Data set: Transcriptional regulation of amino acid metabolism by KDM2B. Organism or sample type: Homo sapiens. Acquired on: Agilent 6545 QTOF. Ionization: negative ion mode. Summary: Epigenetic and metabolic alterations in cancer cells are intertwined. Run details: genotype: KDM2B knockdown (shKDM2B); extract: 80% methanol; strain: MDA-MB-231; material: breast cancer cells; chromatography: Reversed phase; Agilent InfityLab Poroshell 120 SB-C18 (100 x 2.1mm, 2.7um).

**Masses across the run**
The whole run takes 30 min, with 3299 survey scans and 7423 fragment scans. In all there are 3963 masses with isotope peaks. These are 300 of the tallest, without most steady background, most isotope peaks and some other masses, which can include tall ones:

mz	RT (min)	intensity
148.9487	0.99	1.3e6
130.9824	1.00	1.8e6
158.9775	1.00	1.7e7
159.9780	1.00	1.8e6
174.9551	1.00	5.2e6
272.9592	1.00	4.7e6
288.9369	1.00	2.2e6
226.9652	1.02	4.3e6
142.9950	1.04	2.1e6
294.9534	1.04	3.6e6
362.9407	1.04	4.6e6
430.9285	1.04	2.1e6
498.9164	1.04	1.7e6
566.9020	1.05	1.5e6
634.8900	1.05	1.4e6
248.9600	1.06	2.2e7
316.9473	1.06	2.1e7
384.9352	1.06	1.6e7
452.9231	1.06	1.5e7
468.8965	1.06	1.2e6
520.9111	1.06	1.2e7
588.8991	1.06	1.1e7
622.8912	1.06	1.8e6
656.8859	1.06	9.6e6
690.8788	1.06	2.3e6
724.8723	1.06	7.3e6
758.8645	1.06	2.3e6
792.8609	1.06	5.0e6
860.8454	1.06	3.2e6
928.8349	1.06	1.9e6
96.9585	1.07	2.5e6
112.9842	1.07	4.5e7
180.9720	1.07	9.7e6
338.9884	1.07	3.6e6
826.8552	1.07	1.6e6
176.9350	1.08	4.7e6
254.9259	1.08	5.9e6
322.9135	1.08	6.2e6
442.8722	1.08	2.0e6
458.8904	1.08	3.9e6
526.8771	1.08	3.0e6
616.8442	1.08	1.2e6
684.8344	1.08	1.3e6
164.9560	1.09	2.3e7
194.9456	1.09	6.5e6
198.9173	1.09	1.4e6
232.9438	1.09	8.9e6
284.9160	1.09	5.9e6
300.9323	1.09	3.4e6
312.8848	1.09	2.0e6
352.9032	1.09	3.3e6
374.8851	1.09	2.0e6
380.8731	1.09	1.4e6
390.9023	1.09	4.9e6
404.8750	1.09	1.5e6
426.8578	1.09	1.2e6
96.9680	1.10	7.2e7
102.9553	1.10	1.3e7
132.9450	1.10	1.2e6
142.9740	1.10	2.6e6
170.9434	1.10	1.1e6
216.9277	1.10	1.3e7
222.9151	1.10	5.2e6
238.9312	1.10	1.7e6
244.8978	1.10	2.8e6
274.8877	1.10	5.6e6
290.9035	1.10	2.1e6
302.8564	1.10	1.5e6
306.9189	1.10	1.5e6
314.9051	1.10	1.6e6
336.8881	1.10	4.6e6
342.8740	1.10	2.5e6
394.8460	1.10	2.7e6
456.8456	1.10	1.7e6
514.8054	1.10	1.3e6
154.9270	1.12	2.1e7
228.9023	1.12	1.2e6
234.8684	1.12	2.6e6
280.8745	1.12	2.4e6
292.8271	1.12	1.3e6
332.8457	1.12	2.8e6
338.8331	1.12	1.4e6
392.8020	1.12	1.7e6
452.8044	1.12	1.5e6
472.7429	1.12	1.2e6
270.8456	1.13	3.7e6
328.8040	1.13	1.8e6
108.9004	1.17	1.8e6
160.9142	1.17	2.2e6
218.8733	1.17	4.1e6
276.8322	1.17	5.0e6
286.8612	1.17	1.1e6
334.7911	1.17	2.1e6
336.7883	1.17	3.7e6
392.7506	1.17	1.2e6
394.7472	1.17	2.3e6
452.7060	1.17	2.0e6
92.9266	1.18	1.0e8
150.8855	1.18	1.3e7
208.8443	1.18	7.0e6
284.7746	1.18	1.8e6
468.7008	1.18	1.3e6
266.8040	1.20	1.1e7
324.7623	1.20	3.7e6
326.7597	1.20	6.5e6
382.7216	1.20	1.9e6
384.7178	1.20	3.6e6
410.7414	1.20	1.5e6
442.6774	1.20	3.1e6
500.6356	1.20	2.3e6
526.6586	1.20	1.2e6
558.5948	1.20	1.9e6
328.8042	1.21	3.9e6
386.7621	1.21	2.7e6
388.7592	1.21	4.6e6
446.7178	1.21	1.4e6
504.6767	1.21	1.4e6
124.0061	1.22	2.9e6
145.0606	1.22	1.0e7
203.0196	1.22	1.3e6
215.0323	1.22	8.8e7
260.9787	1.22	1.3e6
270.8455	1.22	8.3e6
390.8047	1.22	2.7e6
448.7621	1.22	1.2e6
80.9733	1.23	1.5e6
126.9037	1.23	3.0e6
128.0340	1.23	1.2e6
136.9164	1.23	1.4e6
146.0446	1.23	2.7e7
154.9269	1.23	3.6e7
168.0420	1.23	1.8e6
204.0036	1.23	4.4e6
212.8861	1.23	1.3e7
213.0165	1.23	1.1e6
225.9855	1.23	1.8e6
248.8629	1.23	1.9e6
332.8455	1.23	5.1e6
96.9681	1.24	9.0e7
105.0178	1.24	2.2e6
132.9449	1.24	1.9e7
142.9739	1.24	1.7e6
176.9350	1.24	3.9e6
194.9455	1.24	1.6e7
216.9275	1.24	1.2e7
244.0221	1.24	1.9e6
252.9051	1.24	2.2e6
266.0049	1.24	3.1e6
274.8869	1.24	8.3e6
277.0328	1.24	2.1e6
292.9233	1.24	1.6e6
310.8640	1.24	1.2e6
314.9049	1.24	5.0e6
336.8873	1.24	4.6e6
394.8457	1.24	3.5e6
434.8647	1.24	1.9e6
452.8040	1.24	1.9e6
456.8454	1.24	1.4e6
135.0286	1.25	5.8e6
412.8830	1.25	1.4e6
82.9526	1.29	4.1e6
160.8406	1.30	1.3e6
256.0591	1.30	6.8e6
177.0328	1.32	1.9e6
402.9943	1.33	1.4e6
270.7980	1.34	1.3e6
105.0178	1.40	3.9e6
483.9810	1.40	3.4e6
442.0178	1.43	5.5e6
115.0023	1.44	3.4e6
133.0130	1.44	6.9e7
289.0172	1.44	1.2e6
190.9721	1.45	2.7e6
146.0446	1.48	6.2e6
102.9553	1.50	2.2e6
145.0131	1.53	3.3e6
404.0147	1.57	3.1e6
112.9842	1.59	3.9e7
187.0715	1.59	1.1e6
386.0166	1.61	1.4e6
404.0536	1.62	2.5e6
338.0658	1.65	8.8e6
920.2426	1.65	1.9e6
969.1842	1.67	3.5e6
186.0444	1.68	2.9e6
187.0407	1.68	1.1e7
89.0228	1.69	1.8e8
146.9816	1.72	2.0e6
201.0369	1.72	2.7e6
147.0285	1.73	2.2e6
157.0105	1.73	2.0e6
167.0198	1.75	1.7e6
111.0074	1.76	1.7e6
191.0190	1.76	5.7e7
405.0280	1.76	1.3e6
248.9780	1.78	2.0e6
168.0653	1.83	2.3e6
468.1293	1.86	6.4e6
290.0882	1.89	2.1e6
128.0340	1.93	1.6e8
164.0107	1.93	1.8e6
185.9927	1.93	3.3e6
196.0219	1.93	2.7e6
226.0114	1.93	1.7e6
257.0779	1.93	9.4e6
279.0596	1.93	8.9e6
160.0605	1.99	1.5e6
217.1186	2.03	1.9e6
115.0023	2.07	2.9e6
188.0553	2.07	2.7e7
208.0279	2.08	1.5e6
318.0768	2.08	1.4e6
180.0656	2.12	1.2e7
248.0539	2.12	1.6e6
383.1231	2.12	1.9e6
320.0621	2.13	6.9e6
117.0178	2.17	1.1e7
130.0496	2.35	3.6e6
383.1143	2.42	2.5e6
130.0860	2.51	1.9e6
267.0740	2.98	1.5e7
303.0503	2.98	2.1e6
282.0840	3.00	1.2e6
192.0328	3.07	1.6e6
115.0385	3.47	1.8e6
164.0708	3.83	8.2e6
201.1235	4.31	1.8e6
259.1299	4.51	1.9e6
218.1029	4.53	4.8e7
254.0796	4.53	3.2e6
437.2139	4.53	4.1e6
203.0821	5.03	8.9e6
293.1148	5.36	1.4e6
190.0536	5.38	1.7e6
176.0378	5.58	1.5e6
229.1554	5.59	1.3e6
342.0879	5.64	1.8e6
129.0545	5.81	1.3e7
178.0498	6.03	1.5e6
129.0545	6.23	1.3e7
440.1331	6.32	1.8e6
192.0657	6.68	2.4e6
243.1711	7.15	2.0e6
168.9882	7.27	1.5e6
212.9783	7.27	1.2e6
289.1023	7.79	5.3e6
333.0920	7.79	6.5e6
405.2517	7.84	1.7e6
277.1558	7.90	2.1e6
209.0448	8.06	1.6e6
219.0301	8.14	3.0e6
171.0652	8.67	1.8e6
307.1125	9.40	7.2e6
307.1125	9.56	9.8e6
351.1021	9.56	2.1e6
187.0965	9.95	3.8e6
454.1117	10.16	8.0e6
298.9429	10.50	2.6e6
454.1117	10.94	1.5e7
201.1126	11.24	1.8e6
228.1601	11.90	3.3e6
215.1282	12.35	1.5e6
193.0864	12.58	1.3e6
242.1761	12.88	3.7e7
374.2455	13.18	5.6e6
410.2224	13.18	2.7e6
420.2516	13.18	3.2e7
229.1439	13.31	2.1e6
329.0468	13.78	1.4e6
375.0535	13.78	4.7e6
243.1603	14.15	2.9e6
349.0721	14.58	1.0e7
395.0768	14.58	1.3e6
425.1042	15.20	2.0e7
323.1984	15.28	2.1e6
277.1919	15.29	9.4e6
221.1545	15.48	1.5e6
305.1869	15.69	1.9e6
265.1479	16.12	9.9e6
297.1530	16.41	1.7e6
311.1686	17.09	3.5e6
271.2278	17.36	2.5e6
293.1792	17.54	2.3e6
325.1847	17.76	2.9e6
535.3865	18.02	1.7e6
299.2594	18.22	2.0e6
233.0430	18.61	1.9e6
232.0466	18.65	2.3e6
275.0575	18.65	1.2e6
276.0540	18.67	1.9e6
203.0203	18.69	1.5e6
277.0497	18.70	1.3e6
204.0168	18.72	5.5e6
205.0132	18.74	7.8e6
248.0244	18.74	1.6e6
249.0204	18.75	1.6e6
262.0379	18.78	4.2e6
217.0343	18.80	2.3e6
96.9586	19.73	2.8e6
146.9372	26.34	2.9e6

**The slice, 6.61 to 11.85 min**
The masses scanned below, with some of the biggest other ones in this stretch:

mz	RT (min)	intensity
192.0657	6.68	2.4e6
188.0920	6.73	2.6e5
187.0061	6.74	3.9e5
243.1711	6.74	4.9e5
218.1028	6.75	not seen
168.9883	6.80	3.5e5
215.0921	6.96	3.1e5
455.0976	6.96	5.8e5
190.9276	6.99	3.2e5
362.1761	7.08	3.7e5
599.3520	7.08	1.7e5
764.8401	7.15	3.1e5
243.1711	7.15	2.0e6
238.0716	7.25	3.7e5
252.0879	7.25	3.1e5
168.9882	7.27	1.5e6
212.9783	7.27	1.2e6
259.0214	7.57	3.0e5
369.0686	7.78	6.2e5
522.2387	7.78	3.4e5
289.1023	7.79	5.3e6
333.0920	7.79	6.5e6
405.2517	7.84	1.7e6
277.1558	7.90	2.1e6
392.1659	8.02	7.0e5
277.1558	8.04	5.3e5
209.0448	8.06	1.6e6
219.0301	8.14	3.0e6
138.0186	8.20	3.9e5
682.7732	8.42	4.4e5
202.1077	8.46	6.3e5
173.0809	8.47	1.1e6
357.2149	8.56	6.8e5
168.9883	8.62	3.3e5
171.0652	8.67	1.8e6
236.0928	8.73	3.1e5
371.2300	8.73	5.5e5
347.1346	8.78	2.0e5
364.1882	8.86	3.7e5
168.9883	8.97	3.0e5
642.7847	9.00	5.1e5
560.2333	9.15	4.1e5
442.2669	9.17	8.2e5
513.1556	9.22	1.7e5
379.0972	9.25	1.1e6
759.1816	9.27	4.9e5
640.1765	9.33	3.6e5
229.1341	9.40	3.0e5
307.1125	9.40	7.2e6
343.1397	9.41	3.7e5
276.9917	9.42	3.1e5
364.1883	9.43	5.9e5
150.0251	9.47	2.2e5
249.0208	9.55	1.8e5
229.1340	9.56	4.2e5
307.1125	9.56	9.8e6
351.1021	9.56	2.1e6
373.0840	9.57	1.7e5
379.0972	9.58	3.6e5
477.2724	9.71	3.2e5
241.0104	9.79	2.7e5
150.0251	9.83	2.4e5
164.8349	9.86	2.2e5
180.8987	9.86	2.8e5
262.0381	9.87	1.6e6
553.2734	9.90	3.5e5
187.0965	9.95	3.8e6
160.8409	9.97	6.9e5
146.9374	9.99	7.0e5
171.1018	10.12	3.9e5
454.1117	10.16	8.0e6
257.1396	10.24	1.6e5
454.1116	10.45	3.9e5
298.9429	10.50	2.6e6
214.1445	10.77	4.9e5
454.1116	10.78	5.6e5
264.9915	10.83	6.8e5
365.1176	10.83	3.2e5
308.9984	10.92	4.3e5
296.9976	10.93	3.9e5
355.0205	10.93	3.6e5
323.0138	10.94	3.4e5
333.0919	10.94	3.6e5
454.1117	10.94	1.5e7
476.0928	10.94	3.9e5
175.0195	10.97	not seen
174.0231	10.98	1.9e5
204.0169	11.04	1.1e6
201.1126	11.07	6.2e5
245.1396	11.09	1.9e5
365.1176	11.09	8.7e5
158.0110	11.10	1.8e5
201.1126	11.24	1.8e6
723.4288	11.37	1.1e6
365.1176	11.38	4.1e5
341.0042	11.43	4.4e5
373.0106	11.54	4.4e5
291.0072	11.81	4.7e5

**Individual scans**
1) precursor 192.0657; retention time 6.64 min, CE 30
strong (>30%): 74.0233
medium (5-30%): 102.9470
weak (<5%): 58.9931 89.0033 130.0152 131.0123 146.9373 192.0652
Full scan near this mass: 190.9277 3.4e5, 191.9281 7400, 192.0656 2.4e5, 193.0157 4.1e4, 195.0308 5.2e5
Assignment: C10H10NO3-; most likely C10H11NO3 as [M-H]-. No structure assigned.
Chance of each structure for C10H11NO3 [M-H]-: Phenylacetylglycine, O=C(O)CNC(=O)Cc1ccccc1: 23%; none of these: 77%
Peak formulas, by exact mass: 192.0652 = precursor; 74.0233 = C2H4NO2-

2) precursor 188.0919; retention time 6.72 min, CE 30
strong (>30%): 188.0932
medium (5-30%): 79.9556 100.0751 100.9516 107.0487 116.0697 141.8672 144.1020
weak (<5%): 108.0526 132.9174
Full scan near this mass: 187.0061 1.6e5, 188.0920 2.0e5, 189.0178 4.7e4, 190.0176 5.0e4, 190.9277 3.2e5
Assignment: Mass differences fit CO2 to 144.1020.

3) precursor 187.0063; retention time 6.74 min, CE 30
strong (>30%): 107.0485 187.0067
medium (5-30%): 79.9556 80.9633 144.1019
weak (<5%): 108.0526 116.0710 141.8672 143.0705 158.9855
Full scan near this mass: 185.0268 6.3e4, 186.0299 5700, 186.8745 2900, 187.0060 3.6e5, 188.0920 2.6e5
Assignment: [M-H]- of C7H8O4S; best candidate, uncertain: p-Cresol sulfate, Cc1ccc(OS(=O)(=O)O)cc1. This scan alone may not settle the call.
Chance of each structure for C7H8O4S [M-H]-: p-Cresol sulfate, Cc1ccc(OS(=O)(=O)O)cc1: 65%; o-cresol sulfate, Cc1ccccc1OS(=O)(=O)O: 4%; none of these: 31%
Peak formulas, by exact mass: 187.0067 = precursor; 107.0485 = C7H7O- loss of SO3

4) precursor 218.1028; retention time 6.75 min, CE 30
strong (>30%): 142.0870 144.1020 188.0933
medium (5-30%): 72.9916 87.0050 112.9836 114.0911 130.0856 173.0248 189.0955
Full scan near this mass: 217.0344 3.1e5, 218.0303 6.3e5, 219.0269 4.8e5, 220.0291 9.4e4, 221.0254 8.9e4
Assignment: C9H16NO5-; most likely C9H17NO5 as [M-H]-. No structure assigned.

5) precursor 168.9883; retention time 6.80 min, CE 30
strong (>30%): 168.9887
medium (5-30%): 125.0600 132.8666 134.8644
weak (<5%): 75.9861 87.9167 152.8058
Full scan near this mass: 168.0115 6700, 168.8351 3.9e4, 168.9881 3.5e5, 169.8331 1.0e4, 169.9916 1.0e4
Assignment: Likely inorganic or metal-containing ion. This scan alone may not settle the call.

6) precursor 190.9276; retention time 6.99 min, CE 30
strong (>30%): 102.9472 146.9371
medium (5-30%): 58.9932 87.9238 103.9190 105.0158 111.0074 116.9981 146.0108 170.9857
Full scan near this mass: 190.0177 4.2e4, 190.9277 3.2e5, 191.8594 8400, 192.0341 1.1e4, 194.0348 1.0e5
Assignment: Likely inorganic or metal-containing ion.

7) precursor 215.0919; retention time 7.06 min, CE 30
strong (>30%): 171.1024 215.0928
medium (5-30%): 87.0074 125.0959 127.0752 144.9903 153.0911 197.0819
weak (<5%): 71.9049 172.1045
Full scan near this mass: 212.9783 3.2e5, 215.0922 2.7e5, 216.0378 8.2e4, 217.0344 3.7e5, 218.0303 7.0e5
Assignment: Unknown.

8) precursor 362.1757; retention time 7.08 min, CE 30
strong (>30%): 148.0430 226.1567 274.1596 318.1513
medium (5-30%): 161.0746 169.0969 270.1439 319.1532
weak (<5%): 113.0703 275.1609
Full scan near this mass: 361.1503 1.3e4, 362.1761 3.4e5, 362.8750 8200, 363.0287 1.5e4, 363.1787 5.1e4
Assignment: C15H28N3O5S-; most likely C15H29N3O5S as [M-H]-. No structure assigned.

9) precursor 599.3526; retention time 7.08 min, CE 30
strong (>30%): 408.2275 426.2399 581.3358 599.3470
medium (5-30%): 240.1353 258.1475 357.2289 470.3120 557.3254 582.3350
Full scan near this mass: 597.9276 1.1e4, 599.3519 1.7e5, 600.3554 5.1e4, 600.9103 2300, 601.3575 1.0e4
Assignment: Best ion formula, uncertain: C26H47N8O8-.
Peak formulas, by exact mass: 599.3470 = precursor; 581.3358 = C26H45N8O7- loss of H2O; 557.3254 = C25H45N6O8- loss of CH2N2; 258.1475 = C16H20NO2-

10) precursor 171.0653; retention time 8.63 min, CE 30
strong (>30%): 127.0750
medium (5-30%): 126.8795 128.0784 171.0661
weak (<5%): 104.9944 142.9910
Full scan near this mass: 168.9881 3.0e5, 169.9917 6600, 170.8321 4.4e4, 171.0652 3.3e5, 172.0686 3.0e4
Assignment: Mass differences fit CO2 to 127.0750.

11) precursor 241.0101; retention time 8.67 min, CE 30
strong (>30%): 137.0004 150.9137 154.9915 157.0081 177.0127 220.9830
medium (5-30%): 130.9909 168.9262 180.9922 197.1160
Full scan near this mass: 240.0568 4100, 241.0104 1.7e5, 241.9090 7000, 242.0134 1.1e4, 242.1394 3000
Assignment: Best ion formula, uncertain: C6H4F7O2-.

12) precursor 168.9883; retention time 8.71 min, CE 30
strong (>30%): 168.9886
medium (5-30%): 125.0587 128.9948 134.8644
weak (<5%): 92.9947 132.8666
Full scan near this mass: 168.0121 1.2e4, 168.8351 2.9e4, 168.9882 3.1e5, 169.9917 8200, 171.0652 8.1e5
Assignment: Likely inorganic or metal-containing ion. This scan alone may not settle the call.

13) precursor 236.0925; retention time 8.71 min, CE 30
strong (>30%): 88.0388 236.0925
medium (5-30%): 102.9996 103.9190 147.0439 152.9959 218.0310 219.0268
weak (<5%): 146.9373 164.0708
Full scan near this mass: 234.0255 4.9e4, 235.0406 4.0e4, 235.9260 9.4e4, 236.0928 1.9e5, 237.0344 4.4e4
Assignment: Best ion formula, uncertain: C12H14NO4-. The call may need more than this one scan.
Peak formulas, by exact mass: 236.0925 = precursor; 164.0708 = C9H10NO2- loss of C3H4O2; 147.0439 = C9H7O2- loss of C3H7NO2; 88.0388 = C3H6NO2-

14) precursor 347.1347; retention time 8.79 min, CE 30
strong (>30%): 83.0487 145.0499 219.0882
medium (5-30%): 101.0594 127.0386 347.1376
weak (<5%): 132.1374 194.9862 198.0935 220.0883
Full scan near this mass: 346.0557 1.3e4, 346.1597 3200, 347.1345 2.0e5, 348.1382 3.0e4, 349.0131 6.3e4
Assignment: No confident match or formula.

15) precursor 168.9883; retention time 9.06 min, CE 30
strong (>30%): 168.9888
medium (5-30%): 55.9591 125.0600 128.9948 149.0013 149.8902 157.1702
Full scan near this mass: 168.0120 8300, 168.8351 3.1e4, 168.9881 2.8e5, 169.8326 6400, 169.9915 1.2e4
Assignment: Likely inorganic or metal-containing ion. This scan alone may not settle the call.

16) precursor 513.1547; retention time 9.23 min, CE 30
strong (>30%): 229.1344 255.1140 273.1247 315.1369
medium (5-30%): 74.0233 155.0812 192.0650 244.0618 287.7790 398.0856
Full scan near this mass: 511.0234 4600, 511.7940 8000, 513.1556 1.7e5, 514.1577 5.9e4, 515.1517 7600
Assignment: C22H29N2O10S-; most likely C22H30N2O10S as [M-H]-. No structure assigned.

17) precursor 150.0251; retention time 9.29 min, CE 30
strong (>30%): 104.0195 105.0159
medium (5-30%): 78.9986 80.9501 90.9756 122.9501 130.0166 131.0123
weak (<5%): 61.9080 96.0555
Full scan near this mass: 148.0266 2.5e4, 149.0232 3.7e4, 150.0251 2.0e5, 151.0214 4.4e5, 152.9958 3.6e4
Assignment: Mass differences fit HF to 130.0166, CH2O2 to 104.0195.

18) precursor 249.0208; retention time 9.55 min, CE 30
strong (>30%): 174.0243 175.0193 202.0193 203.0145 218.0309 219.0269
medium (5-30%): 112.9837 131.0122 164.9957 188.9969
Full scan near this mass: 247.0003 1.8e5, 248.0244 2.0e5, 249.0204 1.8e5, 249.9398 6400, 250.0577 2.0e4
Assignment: Mass differences fit CH2O2 to 203.0145, C2H4O2 to 188.9969, C2H2O3 to 175.0193.

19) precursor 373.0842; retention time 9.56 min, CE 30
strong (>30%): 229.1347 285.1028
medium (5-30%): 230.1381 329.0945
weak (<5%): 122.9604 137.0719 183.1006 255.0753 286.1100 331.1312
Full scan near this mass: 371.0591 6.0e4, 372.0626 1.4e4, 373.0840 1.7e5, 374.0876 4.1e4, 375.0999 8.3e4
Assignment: Ion formula C16H18N2NaO5S-; adduct and structure open. This ion alone may not settle the call.

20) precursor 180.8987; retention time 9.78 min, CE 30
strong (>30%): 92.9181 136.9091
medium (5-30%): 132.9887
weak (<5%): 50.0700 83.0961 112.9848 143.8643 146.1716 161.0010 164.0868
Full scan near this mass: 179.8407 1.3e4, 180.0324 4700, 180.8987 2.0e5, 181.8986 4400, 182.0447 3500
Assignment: Likely inorganic or metal-containing ion.

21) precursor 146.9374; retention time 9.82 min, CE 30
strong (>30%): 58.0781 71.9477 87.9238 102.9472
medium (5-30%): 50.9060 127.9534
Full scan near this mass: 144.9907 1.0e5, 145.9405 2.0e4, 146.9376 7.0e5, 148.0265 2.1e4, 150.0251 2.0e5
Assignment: Likely inorganic or metal-containing ion.

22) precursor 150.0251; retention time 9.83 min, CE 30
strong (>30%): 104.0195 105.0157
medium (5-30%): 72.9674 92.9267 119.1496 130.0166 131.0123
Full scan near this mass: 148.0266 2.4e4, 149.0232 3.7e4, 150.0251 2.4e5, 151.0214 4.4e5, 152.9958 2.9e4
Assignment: Mass differences fit HF to 130.0166, CH2O2 to 104.0195.

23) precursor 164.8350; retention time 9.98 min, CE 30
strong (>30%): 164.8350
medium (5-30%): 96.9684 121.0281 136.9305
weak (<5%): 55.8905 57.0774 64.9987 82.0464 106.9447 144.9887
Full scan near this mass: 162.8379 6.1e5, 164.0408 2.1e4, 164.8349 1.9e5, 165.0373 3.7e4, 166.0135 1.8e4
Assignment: Likely inorganic or metal-containing ion.

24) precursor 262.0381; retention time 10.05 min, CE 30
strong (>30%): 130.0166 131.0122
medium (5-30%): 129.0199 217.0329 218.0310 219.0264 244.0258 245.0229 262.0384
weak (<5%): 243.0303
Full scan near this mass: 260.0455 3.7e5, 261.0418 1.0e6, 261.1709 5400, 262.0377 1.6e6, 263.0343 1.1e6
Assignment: Likely metal adduct ion.

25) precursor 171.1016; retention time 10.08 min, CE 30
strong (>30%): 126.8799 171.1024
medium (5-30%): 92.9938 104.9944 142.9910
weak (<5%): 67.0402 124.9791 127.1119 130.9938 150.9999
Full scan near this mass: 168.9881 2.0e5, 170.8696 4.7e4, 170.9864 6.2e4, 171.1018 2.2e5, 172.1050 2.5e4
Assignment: Mass differences fit CO2 to 127.1119.

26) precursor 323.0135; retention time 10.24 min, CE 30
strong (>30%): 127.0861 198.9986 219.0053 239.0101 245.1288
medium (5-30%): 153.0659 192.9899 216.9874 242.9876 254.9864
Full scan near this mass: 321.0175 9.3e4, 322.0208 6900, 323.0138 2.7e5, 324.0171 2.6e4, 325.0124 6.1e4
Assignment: Unknown.

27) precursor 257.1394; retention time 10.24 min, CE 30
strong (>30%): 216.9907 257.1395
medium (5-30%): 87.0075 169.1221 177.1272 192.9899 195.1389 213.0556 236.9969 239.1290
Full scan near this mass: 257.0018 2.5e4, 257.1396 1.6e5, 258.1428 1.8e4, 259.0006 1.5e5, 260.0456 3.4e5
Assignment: Unknown.

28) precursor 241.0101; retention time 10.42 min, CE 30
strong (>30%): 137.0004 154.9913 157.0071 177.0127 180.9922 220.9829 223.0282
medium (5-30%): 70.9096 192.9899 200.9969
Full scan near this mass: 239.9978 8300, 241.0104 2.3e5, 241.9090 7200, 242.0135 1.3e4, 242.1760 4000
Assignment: Best ion formula, uncertain: C6H4F7O2-.

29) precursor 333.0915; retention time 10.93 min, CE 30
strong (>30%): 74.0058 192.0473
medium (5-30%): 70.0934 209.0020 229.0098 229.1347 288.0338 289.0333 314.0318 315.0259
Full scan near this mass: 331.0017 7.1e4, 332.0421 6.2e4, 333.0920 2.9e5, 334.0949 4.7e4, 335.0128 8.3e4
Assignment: Likely Penicillin G, CC1(C)SC2C(NC(=O)Cc3ccccc3)C(=O)N2C1C(=O)O or a close isomer (C16H18N2O4S, [M-H]-). Class: Peptidomimetics.
Peak formulas, by exact mass: 192.0473 = C10H10NOS-; 74.0058 = C2H4NS-

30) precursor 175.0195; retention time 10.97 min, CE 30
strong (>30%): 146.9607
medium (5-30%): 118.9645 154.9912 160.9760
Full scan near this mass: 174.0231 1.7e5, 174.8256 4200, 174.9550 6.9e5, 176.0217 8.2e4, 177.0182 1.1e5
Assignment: Likely inorganic or metal-containing ion.

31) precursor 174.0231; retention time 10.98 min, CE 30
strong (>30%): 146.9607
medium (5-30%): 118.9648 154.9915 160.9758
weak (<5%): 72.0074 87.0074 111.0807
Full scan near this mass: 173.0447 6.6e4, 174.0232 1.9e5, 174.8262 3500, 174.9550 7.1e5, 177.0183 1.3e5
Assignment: Likely inorganic or metal-containing ion.

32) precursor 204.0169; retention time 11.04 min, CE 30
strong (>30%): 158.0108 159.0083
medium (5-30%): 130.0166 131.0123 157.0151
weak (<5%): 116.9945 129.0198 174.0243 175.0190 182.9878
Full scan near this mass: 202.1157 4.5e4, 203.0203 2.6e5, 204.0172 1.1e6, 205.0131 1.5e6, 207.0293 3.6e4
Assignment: Mass differences fit CH2O2 to 158.0108, C2H2O3 to 130.0166.

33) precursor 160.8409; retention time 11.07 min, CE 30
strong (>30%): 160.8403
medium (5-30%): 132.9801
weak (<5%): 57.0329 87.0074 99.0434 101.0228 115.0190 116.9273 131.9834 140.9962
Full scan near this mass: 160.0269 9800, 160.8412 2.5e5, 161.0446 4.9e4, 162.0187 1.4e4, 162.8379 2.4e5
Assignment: Likely inorganic or metal-containing ion. This scan alone may not settle the call.

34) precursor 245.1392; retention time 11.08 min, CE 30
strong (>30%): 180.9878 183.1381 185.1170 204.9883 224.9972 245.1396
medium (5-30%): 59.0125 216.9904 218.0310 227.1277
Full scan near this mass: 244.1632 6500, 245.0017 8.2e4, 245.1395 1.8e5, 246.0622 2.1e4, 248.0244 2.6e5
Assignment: Mass differences fit H2O to 227.1277, C2H4O2 to 185.1170.

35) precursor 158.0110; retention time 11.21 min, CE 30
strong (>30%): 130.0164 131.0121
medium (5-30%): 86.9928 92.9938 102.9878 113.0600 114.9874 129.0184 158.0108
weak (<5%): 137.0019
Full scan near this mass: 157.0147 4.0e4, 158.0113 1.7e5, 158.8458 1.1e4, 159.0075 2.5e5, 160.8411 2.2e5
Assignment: Unknown.

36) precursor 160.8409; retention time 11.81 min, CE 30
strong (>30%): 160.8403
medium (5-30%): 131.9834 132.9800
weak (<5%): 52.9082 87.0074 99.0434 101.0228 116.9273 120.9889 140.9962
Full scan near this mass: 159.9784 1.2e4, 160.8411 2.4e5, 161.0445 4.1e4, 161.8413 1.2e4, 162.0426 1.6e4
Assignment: Likely inorganic or metal-containing ion. This scan alone may not settle the call.

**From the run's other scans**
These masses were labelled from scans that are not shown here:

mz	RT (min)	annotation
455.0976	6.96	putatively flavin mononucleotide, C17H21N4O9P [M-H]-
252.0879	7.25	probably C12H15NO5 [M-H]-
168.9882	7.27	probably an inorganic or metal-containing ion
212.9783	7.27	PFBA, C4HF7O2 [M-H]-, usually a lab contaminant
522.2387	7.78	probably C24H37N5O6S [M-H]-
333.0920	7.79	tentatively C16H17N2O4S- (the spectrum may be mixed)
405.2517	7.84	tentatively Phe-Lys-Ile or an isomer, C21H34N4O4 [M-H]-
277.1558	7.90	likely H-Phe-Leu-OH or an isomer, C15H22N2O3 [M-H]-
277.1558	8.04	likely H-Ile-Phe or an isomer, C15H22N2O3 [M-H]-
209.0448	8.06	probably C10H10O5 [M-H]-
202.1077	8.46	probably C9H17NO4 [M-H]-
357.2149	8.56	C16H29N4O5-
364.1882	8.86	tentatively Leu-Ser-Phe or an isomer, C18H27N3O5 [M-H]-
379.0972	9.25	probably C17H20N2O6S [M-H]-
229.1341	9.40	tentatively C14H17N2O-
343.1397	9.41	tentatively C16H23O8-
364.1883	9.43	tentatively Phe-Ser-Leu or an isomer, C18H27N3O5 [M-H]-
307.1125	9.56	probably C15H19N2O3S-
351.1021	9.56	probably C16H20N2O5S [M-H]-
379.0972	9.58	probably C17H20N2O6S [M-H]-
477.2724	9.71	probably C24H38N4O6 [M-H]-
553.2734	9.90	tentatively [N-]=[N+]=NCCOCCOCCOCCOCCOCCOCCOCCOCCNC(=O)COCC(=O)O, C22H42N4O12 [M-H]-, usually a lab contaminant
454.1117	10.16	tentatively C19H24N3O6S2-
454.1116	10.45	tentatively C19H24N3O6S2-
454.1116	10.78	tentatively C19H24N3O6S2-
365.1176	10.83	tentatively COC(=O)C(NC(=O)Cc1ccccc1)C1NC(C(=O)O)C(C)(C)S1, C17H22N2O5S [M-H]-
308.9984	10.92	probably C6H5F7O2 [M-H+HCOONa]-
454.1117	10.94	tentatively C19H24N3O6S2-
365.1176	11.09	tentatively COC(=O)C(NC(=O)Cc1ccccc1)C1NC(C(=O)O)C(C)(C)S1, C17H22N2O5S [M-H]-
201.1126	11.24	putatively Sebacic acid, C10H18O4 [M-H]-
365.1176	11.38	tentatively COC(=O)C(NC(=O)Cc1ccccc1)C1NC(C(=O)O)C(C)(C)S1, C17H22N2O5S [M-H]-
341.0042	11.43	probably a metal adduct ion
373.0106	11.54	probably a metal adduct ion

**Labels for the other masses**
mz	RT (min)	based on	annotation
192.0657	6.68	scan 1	probably C10H11NO3 [M-H]-
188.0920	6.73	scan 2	no label
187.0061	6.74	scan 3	tentatively p-Cresol sulfate, C7H8O4S [M-H]-
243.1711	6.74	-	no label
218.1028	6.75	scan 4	probably C9H17NO5 [M-H]- (not in the survey scan, so doubtful)
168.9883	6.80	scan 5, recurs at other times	probably an inorganic or metal-containing ion (perhaps background, or a peak's tail)
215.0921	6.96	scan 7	no label
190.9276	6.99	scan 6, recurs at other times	probably an inorganic or metal-containing ion (perhaps background, or a peak's tail)
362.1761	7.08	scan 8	probably C15H29N3O5S [M-H]-
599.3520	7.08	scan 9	tentatively C26H47N8O8-
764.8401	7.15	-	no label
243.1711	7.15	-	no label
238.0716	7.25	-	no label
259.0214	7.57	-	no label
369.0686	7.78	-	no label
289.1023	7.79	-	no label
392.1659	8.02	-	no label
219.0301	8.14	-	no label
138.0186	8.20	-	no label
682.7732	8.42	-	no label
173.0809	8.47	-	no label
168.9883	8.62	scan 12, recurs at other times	probably an inorganic or metal-containing ion (perhaps background, or a peak's tail)
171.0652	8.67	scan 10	no label
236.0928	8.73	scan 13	tentatively C12H14NO4-
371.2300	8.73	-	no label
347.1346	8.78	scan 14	no label
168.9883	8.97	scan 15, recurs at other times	probably an inorganic or metal-containing ion (perhaps background, or a peak's tail)
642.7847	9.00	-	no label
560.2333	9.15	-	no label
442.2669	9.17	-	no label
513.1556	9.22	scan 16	probably C22H30N2O10S [M-H]-
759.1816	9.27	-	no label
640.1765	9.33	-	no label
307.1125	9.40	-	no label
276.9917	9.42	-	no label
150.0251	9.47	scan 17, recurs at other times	no label (perhaps background, or a peak's tail)
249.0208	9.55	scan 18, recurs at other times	no label (perhaps background, or a peak's tail)
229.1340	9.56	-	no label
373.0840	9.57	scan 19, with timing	probably [M+Na-2H]- of the molecule that gives 351.1021 (C16H20N2O5S)
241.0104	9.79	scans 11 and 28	tentatively C6H4F7O2-
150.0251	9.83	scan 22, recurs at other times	no label (perhaps background, or a peak's tail)
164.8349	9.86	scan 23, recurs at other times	probably an inorganic or metal-containing ion (perhaps background, or a peak's tail)
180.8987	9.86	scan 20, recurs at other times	probably an inorganic or metal-containing ion (perhaps background, or a peak's tail)
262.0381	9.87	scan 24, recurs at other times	probably a metal adduct ion (perhaps background, or a peak's tail)
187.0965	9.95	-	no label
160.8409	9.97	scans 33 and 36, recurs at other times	probably an inorganic or metal-containing ion (perhaps background, or a peak's tail)
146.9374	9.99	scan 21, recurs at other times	probably an inorganic or metal-containing ion (perhaps background, or a peak's tail)
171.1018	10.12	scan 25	no label
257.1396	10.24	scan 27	no label
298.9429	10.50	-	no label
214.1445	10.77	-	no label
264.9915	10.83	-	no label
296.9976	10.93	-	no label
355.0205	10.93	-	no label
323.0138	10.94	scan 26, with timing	probably [M-H+CH3COONa]- of the molecule that gives 308.9984 (C6H5F7O2)
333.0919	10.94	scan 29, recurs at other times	likely Penicillin G or an isomer, C16H18N2O4S [M-H]- (perhaps background, or a peak's tail)
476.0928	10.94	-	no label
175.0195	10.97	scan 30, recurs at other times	probably an inorganic or metal-containing ion (not in the survey scan, so doubtful) (perhaps background, or a peak's tail)
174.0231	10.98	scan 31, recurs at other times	probably an inorganic or metal-containing ion (perhaps background, or a peak's tail)
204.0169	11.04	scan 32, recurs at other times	no label (perhaps background, or a peak's tail)
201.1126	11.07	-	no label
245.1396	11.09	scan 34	no label
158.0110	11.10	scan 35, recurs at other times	no label (perhaps background, or a peak's tail)
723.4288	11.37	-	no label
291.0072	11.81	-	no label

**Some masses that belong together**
- At 9.56 min, 2 masses probably come from one molecule, C16H20N2O5S: 351.1021 [M-H]- and 373.0840 [M+Na-2H]-.
- At 10.92 min, 2 masses probably come from one molecule, C6H5F7O2: 308.9984 [M-H+HCOONa]- and 323.0138 [M-H+CH3COONa]-.